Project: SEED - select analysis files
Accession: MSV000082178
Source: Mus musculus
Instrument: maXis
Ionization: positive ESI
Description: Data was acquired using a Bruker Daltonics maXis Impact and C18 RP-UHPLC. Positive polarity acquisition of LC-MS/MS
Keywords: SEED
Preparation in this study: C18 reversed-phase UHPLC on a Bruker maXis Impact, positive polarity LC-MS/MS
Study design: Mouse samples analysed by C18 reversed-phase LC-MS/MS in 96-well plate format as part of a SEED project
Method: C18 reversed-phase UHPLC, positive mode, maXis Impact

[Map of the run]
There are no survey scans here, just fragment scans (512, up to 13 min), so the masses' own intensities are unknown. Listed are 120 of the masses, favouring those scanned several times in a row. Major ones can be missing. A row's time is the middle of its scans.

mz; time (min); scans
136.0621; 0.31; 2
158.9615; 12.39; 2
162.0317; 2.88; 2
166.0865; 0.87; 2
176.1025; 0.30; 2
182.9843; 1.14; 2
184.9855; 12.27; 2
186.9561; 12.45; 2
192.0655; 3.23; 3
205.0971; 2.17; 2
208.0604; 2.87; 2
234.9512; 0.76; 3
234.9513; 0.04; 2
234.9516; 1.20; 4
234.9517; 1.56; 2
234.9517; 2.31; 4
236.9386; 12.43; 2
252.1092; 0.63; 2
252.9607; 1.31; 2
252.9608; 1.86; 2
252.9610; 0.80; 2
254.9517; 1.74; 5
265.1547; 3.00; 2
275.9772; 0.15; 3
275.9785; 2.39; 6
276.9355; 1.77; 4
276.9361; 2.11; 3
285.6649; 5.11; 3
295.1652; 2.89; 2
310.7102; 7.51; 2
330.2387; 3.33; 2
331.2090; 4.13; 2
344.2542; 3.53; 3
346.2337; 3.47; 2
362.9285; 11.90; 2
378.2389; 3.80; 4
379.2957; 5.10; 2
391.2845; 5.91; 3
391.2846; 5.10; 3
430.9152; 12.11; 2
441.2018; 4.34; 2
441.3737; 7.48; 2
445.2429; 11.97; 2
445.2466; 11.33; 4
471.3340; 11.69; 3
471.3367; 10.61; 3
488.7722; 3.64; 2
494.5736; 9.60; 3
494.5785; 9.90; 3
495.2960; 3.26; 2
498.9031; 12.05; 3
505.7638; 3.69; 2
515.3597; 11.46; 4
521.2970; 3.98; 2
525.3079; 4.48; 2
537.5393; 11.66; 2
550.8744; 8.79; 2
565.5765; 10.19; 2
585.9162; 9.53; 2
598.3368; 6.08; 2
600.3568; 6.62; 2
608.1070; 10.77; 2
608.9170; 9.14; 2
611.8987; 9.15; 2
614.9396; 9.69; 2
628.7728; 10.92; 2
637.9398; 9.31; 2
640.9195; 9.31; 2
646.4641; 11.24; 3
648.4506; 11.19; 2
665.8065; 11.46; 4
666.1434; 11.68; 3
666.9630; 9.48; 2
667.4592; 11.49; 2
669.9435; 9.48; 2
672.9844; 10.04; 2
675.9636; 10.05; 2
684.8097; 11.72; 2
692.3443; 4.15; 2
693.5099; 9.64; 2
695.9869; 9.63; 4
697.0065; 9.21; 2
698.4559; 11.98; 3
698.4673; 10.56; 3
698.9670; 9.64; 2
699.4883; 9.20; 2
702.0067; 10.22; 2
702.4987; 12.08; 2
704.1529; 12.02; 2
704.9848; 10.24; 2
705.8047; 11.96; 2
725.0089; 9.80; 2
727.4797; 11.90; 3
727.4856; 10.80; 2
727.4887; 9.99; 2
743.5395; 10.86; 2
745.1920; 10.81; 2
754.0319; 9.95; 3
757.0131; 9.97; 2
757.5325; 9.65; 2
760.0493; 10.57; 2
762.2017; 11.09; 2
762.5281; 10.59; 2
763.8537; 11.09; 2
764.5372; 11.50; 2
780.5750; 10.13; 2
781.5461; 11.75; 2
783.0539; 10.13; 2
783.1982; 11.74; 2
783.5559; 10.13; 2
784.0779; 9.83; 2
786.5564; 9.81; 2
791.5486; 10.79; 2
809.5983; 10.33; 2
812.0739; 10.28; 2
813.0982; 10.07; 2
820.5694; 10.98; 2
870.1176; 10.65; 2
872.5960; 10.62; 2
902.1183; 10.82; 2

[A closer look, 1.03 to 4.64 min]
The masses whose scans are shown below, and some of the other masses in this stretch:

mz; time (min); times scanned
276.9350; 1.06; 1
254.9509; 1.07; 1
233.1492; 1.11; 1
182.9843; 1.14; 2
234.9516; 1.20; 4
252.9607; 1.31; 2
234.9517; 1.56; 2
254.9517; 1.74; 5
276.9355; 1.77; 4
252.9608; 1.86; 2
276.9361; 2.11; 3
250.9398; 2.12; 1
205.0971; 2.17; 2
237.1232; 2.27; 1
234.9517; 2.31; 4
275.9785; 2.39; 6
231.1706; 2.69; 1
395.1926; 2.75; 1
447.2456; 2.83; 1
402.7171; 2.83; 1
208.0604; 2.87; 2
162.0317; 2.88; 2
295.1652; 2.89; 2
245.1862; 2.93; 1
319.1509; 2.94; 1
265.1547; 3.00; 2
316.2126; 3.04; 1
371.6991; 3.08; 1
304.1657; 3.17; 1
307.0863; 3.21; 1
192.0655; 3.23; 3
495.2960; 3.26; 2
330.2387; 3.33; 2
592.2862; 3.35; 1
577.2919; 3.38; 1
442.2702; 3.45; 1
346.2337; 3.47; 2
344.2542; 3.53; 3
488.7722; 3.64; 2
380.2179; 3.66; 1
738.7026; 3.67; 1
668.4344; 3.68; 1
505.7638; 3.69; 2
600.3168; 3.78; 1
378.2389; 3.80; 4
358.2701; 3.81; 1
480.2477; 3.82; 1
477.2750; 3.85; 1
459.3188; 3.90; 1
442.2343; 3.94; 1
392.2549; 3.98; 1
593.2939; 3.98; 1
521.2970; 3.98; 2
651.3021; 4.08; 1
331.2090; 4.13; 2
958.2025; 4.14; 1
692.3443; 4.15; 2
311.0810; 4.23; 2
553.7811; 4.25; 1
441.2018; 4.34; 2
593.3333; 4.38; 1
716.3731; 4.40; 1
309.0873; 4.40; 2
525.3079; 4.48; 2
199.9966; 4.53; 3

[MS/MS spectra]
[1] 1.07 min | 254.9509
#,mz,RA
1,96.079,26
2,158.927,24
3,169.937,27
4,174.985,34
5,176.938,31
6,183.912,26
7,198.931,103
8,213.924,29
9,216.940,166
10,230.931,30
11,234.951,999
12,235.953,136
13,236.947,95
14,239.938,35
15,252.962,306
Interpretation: Reads as inorganic or metal-containing ion. Estimated probability 0.80.

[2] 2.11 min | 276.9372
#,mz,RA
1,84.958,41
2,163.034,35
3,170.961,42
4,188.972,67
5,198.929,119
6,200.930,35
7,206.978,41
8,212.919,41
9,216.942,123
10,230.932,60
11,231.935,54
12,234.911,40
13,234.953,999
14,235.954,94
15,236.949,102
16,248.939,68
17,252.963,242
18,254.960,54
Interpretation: Reads as inorganic or metal-containing ion. Estimated probability 0.80.

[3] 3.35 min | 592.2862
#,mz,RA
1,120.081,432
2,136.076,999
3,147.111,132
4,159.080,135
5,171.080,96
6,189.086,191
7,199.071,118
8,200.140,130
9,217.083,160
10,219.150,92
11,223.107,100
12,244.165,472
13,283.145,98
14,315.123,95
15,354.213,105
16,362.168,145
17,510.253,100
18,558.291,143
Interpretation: By mass alone: 136.076 C8H10NO+, 120.081 C8H10N+.

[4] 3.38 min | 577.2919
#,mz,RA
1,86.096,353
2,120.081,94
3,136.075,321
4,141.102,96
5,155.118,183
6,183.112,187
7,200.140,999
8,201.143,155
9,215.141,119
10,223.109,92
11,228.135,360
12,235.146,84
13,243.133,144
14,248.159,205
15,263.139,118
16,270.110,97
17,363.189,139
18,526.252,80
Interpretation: By mass alone: 155.118 C8H15N2O+, 141.102 C7H13N2O+, 120.081 C8H10N+, 86.096 C5H12N+.

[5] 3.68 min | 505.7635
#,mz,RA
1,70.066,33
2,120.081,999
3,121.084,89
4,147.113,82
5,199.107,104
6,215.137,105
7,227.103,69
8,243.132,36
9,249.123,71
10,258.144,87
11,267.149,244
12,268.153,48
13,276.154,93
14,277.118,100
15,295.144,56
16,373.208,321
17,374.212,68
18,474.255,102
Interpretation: By mass alone: 147.113 C6H15N2O2+, 120.081 C8H10N+.

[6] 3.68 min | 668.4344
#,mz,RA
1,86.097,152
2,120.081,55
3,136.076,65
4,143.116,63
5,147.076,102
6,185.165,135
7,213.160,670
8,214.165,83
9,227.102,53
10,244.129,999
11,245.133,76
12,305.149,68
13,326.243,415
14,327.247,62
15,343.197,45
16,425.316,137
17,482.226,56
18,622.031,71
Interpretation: Assigned ions: 425.316 C27H41N2O2+, 326.243 C17H32N3O3+, 244.129 C10H18N3O4+, 213.160 C11H21N2O2+, 185.165 C10H21N2O+, 86.097 C5H12N+. Ion C32H58N7O8+, likely [M+H]+ of C32H57N7O8; structure open. Estimated probability 0.89.

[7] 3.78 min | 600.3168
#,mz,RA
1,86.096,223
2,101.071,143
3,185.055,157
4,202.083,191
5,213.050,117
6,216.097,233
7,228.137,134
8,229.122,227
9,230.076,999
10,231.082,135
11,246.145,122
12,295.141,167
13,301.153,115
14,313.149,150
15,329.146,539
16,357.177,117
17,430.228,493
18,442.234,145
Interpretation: By mass alone: 101.071 C4H9N2O+, 86.096 C5H12N+.

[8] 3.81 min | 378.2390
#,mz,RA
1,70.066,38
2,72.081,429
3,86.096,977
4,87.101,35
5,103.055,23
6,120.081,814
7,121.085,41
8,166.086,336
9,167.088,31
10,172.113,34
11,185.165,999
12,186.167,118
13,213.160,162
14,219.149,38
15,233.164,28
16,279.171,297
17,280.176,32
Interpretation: Assigned ions: 185.165 C10H21N2O+, 120.081 C8H10N+, 86.096 C5H12N+, 72.081 C4H10N+. Ion C20H32N3O4+, likely [M+H]+ of C20H31N3O4; structure open. Estimated probability 1.00. Class: Polypeptides.
Ranked candidates for C20H31N3O4 [M+H]+: Val-Leu-Phe, CC(C)CC(NC(=O)C(N)C(C)C)C(=O)NC(Cc1ccccc1)C(=O)O: 19% | Val-Ile-Phe, CCC(C)C(NC(=O)C(N)C(C)C)C(=O)NC(Cc1ccccc1)C(=O)O: 8% | something else: 73%

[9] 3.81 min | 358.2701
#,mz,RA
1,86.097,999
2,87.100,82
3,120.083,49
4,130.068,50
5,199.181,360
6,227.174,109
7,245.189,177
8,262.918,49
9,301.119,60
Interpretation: Fragment formulas: 245.189 C17H25O+, 227.174 C12H23N2O2+, 199.181 C11H23N2O+, 86.097 C5H12N+. Ion C18H36N3O4+, likely [M+H]+ of C18H35N3O4; structure open. Estimated probability 0.97.
Ranked candidates for C18H35N3O4 [M+H]+: Leu-leu-leu, CC(C)CC(N)C(=O)NC(CC(C)C)C(=O)NC(CC(C)C)C(=O)O: 15% | Ile-Ile-Ile, CCC(C)C(N)C(=O)NC(C(=O)NC(C(=O)O)C(C)CC)C(C)CC: 4% | something else: 81%

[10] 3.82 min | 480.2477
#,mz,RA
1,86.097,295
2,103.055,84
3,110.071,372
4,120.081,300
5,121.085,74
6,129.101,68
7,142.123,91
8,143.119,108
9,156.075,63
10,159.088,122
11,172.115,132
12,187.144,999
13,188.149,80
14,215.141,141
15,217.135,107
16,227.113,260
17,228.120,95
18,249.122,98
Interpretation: By mass alone: 142.123 C8H16NO+, 120.081 C8H10N+, 110.071 C5H8N3+, 86.097 C5H12N+.

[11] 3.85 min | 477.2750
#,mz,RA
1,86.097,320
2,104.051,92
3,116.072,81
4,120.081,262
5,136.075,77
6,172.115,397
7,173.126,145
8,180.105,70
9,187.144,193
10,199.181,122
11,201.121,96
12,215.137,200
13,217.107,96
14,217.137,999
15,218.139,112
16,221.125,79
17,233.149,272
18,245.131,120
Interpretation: Fragments: 217.137 C10H21N2OS+, 172.115 C9H18NS+, 86.097 C5H12N+. [M+H]+ of C21H40N4O6S; a weak lead is CCC(C)C(NC(=O)C(N)CCSC)C(=O)NC(C(=O)NC(CC(C)C)C(=O)O)C(C)O or something close to it. Estimated probability 0.50.

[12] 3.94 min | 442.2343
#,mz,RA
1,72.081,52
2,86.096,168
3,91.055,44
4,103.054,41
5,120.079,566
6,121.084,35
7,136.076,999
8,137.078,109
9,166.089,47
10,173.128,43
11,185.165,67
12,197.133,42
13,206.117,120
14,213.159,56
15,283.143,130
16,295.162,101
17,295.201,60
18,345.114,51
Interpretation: Ion C24H32N3O5+, likely [M+H]+ of C24H31N3O5; structure open. Estimated probability 0.97. Class: Carboxylic acids and derivatives.
Ranked candidates for C24H31N3O5 [M+H]+: Tyr-Phe-Leu, CC(C)CC(NC(=O)C(Cc1ccccc1)NC(=O)C(N)Cc1ccc(O)cc1)C(=O)O: 9% | Phe-Tyr-Leu, CC(C)CC(NC(=O)C(Cc1ccc(O)cc1)NC(=O)C(N)Cc1ccccc1)C(=O)O: 8% | Phe-Tyr-Ile, CCC(C)C(NC(=O)C(Cc1ccc(O)cc1)NC(=O)C(N)Cc1ccccc1)C(=O)O: 6% | Tyr-Phe-Ile, CCC(C)C(NC(=O)C(Cc1ccccc1)NC(=O)C(N)Cc1ccc(O)cc1)C(=O)O: 4% | something else: 73%

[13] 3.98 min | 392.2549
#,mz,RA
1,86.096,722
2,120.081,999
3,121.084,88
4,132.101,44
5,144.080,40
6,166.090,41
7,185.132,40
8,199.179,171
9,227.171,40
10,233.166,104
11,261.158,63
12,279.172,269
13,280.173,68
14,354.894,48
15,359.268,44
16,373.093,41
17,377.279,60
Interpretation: Ion C21H34N3O4+, likely [M+H]+ of C21H33N3O4; structure open. Estimated probability 0.98.
Ranked candidates for C21H33N3O4 [M+H]+: Leu-Leu-Phe, CC(C)CC(N)C(=O)NC(CC(C)C)C(=O)NC(Cc1ccccc1)C(=O)O: 23% | Ile-Leu-Phe, CCC(C)C(N)C(=O)NC(CC(C)C)C(=O)NC(Cc1ccccc1)C(=O)O: 4% | Leu-Ile-Phe, CCC(C)C(NC(=O)C(N)CC(C)C)C(=O)NC(Cc1ccccc1)C(=O)O: 3% | something else: 70%

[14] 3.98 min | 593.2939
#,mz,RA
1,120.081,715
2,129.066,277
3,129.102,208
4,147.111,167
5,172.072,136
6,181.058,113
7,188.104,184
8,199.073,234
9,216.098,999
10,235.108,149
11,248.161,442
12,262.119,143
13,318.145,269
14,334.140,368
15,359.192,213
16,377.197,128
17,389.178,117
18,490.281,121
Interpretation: By mass alone: 172.072 C6H10N3O3+, 129.066 C5H9N2O2+, 120.081 C8H10N+.

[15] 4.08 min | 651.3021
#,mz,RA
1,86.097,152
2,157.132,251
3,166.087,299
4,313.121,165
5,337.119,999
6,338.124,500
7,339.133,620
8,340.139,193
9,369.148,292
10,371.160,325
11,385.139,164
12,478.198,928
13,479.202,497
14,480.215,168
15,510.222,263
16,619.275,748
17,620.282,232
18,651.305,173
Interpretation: Neutral losses: CH4O to 619.275. Ion C34H43N4O9+, likely [M+H]+ of C34H42N4O9; structure open. Estimated probability 0.87. Class: Tetrapyrroles and derivatives.
Ranked candidates for C34H42N4O9 [M+H]+: COC(=O)C1C(=O)c2c([nH]c(CC3NC(=O)C(C)=C3CCO)c2C)C1c1[nH]c(CC2NC(=O)C(CCO)=C2C)c(C)c1CCC(=O)O (in silico): 17% | something else: 83%

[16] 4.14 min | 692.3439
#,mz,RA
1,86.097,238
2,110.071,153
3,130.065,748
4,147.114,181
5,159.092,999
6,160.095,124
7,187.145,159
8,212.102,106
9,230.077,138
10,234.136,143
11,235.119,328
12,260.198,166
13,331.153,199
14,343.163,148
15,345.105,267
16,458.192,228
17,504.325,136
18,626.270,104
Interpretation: By mass alone: 159.092 C10H11N2+, 130.065 C9H8N+, 110.071 C5H8N3+.

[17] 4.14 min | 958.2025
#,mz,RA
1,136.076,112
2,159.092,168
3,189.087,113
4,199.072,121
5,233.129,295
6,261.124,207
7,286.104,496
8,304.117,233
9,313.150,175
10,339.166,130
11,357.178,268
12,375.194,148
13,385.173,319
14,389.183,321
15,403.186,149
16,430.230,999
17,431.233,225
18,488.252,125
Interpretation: By mass alone: 136.076 C8H10NO+.

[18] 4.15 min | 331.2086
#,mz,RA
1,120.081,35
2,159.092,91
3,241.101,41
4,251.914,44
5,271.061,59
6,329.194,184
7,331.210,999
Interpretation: By mass alone: 120.081 C8H10N+.

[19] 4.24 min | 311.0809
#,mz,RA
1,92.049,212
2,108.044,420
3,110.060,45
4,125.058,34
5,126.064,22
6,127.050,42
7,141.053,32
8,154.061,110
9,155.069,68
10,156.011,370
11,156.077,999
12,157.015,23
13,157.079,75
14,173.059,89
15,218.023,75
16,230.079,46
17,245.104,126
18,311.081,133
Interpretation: Fragments: 156.077 C6H10N3O2+, 108.044 C6H6NO+. Likely Sulfadimethoxine, COc1cc(NS(=O)(=O)c2ccc(N)cc2)nc(OC)n1 (C12H14N4O4S, [M+H]+). Estimated probability 0.79. Class: Benzene and substituted derivatives.
Ranked candidates for C12H14N4O4S [M+H]+: Sulfadimethoxine, COc1cc(NS(=O)(=O)c2ccc(N)cc2)nc(OC)n1: 79% | sulphamoprine, COc1cc(OC)nc(NS(=O)(=O)c2ccc(N)cc2)n1: 9% | Sulfadoxine, COc1ncnc(NS(=O)(=O)c2ccc(N)cc2)c1OC: 5% | something else: 7%

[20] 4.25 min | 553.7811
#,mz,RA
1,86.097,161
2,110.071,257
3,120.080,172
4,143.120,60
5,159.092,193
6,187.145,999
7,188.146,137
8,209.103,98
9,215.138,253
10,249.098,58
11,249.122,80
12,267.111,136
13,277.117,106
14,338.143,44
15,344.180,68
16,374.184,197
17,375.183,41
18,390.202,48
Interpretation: By mass alone: 159.092 C10H11N2+, 120.080 C8H10N+, 110.071 C5H8N3+, 86.097 C5H12N+.

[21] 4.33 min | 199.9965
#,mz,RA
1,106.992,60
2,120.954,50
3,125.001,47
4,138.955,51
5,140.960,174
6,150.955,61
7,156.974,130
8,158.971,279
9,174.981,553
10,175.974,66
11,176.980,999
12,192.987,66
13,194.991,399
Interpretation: Reads as inorganic or metal-containing ion. Estimated probability 0.80.

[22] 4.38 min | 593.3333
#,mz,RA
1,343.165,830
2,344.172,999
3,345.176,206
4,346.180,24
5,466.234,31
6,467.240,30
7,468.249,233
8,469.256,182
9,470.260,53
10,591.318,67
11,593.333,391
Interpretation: Ion C33H45N4O6+, likely [M+H]+ of C33H44N4O6; structure open. Estimated probability 0.88. Class: Tetrapyrroles and derivatives.
Ranked candidates for C33H44N4O6 [M+H]+: CCC1=C(C)C(=O)NC1CC1=NC(=Cc2[nH]c(CC3NC(=O)C(CC)C3C)c(C)c2CCC(=O)O)C(CCC(=O)O)=C1C (in silico): 12% | CCC=C(C)C(Cc1[nH]c(C=C2N=C(CC3NC(=O)C(C)=C3CC)C(C)=C2CCC(=O)O)c(CCC(=O)O)c1C)NC=O: 4% | something else: 84%

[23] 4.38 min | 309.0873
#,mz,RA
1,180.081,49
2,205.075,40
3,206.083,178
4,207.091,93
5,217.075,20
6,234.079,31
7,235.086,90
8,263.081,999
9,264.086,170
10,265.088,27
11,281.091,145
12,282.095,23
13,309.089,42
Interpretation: Neutral losses: CO to 281.091, CH2O2 to 263.081. Likely Flazin, O=C(O)c1cc2c([nH]c3ccccc32)c(-c2ccc(CO)o2)n1 (C17H12N2O4, [M+H]+). Estimated probability 0.81. Class: Harmala alkaloids.
Ranked candidates for C17H12N2O4 [M+H]+: Flazin, O=C(O)c1cc2c([nH]c3ccccc32)c(-c2ccc(CO)o2)n1: 81% | something else: 19%

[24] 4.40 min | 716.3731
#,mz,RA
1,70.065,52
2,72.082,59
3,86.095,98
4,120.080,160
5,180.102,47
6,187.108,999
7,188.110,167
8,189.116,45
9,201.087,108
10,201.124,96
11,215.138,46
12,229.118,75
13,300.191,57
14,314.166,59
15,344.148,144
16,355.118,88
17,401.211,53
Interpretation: By mass alone: 120.080 C8H10N+, 70.065 C4H8N+.

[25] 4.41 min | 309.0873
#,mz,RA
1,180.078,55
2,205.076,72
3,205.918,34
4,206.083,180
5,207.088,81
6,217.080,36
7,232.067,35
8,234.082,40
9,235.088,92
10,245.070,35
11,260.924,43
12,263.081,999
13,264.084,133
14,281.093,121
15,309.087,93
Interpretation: Neutral losses: CO to 281.093, CH2O2 to 263.081. Fragment formulas: 263.081 C16H11N2O2+, 205.076 C14H9N2+. Likely Flazin, O=C(O)c1cc2c([nH]c3ccccc32)c(-c2ccc(CO)o2)n1 (C17H12N2O4, [M+H]+). Estimated probability 0.81. Class: Harmala alkaloids.
Ranked candidates for C17H12N2O4 [M+H]+: Flazin, O=C(O)c1cc2c([nH]c3ccccc32)c(-c2ccc(CO)o2)n1: 81% | something else: 19%

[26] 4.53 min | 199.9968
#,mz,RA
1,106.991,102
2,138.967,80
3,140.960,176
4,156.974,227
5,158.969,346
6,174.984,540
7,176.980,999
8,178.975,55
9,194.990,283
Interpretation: Reads as inorganic or metal-containing ion. Estimated probability 0.80.

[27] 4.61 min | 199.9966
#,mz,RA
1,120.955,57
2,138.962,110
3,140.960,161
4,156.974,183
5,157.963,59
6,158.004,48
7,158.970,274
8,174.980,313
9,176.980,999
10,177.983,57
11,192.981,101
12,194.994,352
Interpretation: Reads as inorganic or metal-containing ion. Estimated probability 0.80.

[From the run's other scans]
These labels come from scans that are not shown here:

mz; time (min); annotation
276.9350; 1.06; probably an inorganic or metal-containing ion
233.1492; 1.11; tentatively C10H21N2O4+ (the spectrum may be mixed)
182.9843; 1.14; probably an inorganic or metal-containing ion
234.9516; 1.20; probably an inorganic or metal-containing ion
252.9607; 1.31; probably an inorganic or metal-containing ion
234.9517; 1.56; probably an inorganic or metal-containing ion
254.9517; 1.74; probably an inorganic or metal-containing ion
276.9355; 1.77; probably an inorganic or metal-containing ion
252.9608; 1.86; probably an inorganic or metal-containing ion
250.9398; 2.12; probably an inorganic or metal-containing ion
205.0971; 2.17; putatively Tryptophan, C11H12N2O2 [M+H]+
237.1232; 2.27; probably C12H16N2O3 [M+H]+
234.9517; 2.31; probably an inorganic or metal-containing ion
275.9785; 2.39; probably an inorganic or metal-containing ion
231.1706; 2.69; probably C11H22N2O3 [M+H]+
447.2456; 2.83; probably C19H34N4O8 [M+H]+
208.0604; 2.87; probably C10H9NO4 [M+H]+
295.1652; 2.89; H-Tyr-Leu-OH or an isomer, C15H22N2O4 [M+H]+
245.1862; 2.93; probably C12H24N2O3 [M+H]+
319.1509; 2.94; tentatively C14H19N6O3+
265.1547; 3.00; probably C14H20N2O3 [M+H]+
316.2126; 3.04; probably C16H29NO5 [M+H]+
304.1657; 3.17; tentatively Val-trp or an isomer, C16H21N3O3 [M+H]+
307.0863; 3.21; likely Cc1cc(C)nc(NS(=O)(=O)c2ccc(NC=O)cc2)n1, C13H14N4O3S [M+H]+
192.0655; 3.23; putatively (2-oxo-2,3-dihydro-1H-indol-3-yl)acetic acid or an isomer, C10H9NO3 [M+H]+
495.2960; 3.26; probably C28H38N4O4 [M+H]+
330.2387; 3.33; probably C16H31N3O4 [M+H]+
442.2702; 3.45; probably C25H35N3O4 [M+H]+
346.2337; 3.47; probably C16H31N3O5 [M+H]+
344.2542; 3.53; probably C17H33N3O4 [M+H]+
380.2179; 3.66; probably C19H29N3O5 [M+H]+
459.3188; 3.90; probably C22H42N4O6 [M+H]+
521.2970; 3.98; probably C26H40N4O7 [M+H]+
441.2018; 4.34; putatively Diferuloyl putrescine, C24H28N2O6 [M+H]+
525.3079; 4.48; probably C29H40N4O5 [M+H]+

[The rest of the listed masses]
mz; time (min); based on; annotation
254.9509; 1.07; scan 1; probably an inorganic or metal-containing ion
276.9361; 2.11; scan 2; probably an inorganic or metal-containing ion
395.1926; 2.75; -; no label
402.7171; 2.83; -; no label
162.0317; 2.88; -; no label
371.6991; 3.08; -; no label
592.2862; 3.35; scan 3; no label
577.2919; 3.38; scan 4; no label
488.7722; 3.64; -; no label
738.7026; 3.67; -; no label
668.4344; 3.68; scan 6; probably C32H57N7O8 [M+H]+
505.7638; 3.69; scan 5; no label
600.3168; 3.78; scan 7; no label
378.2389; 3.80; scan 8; probably C20H31N3O4 [M+H]+
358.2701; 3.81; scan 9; probably C18H35N3O4 [M+H]+
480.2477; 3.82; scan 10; no label
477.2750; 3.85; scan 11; tentatively CCC(C)C(NC(=O)C(N)CCSC)C(=O)NC(C(=O)NC(CC(C)C)C(=O)O)C(C)O or an isomer, C21H40N4O6S [M+H]+
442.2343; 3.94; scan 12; probably C24H31N3O5 [M+H]+
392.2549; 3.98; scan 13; probably C21H33N3O4 [M+H]+
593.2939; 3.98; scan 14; no label
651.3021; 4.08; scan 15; probably C34H42N4O9 [M+H]+
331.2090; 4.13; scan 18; no label
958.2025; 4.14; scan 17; no label
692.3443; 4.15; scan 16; no label
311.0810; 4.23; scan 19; likely Sulfadimethoxine, C12H14N4O4S [M+H]+, often an added standard
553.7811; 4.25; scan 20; no label
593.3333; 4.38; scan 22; probably C33H44N4O6 [M+H]+
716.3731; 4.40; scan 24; no label
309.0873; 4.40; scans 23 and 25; likely Flazin, C17H12N2O4 [M+H]+
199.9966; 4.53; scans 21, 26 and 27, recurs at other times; probably an inorganic or metal-containing ion (perhaps background, or a peak's tail)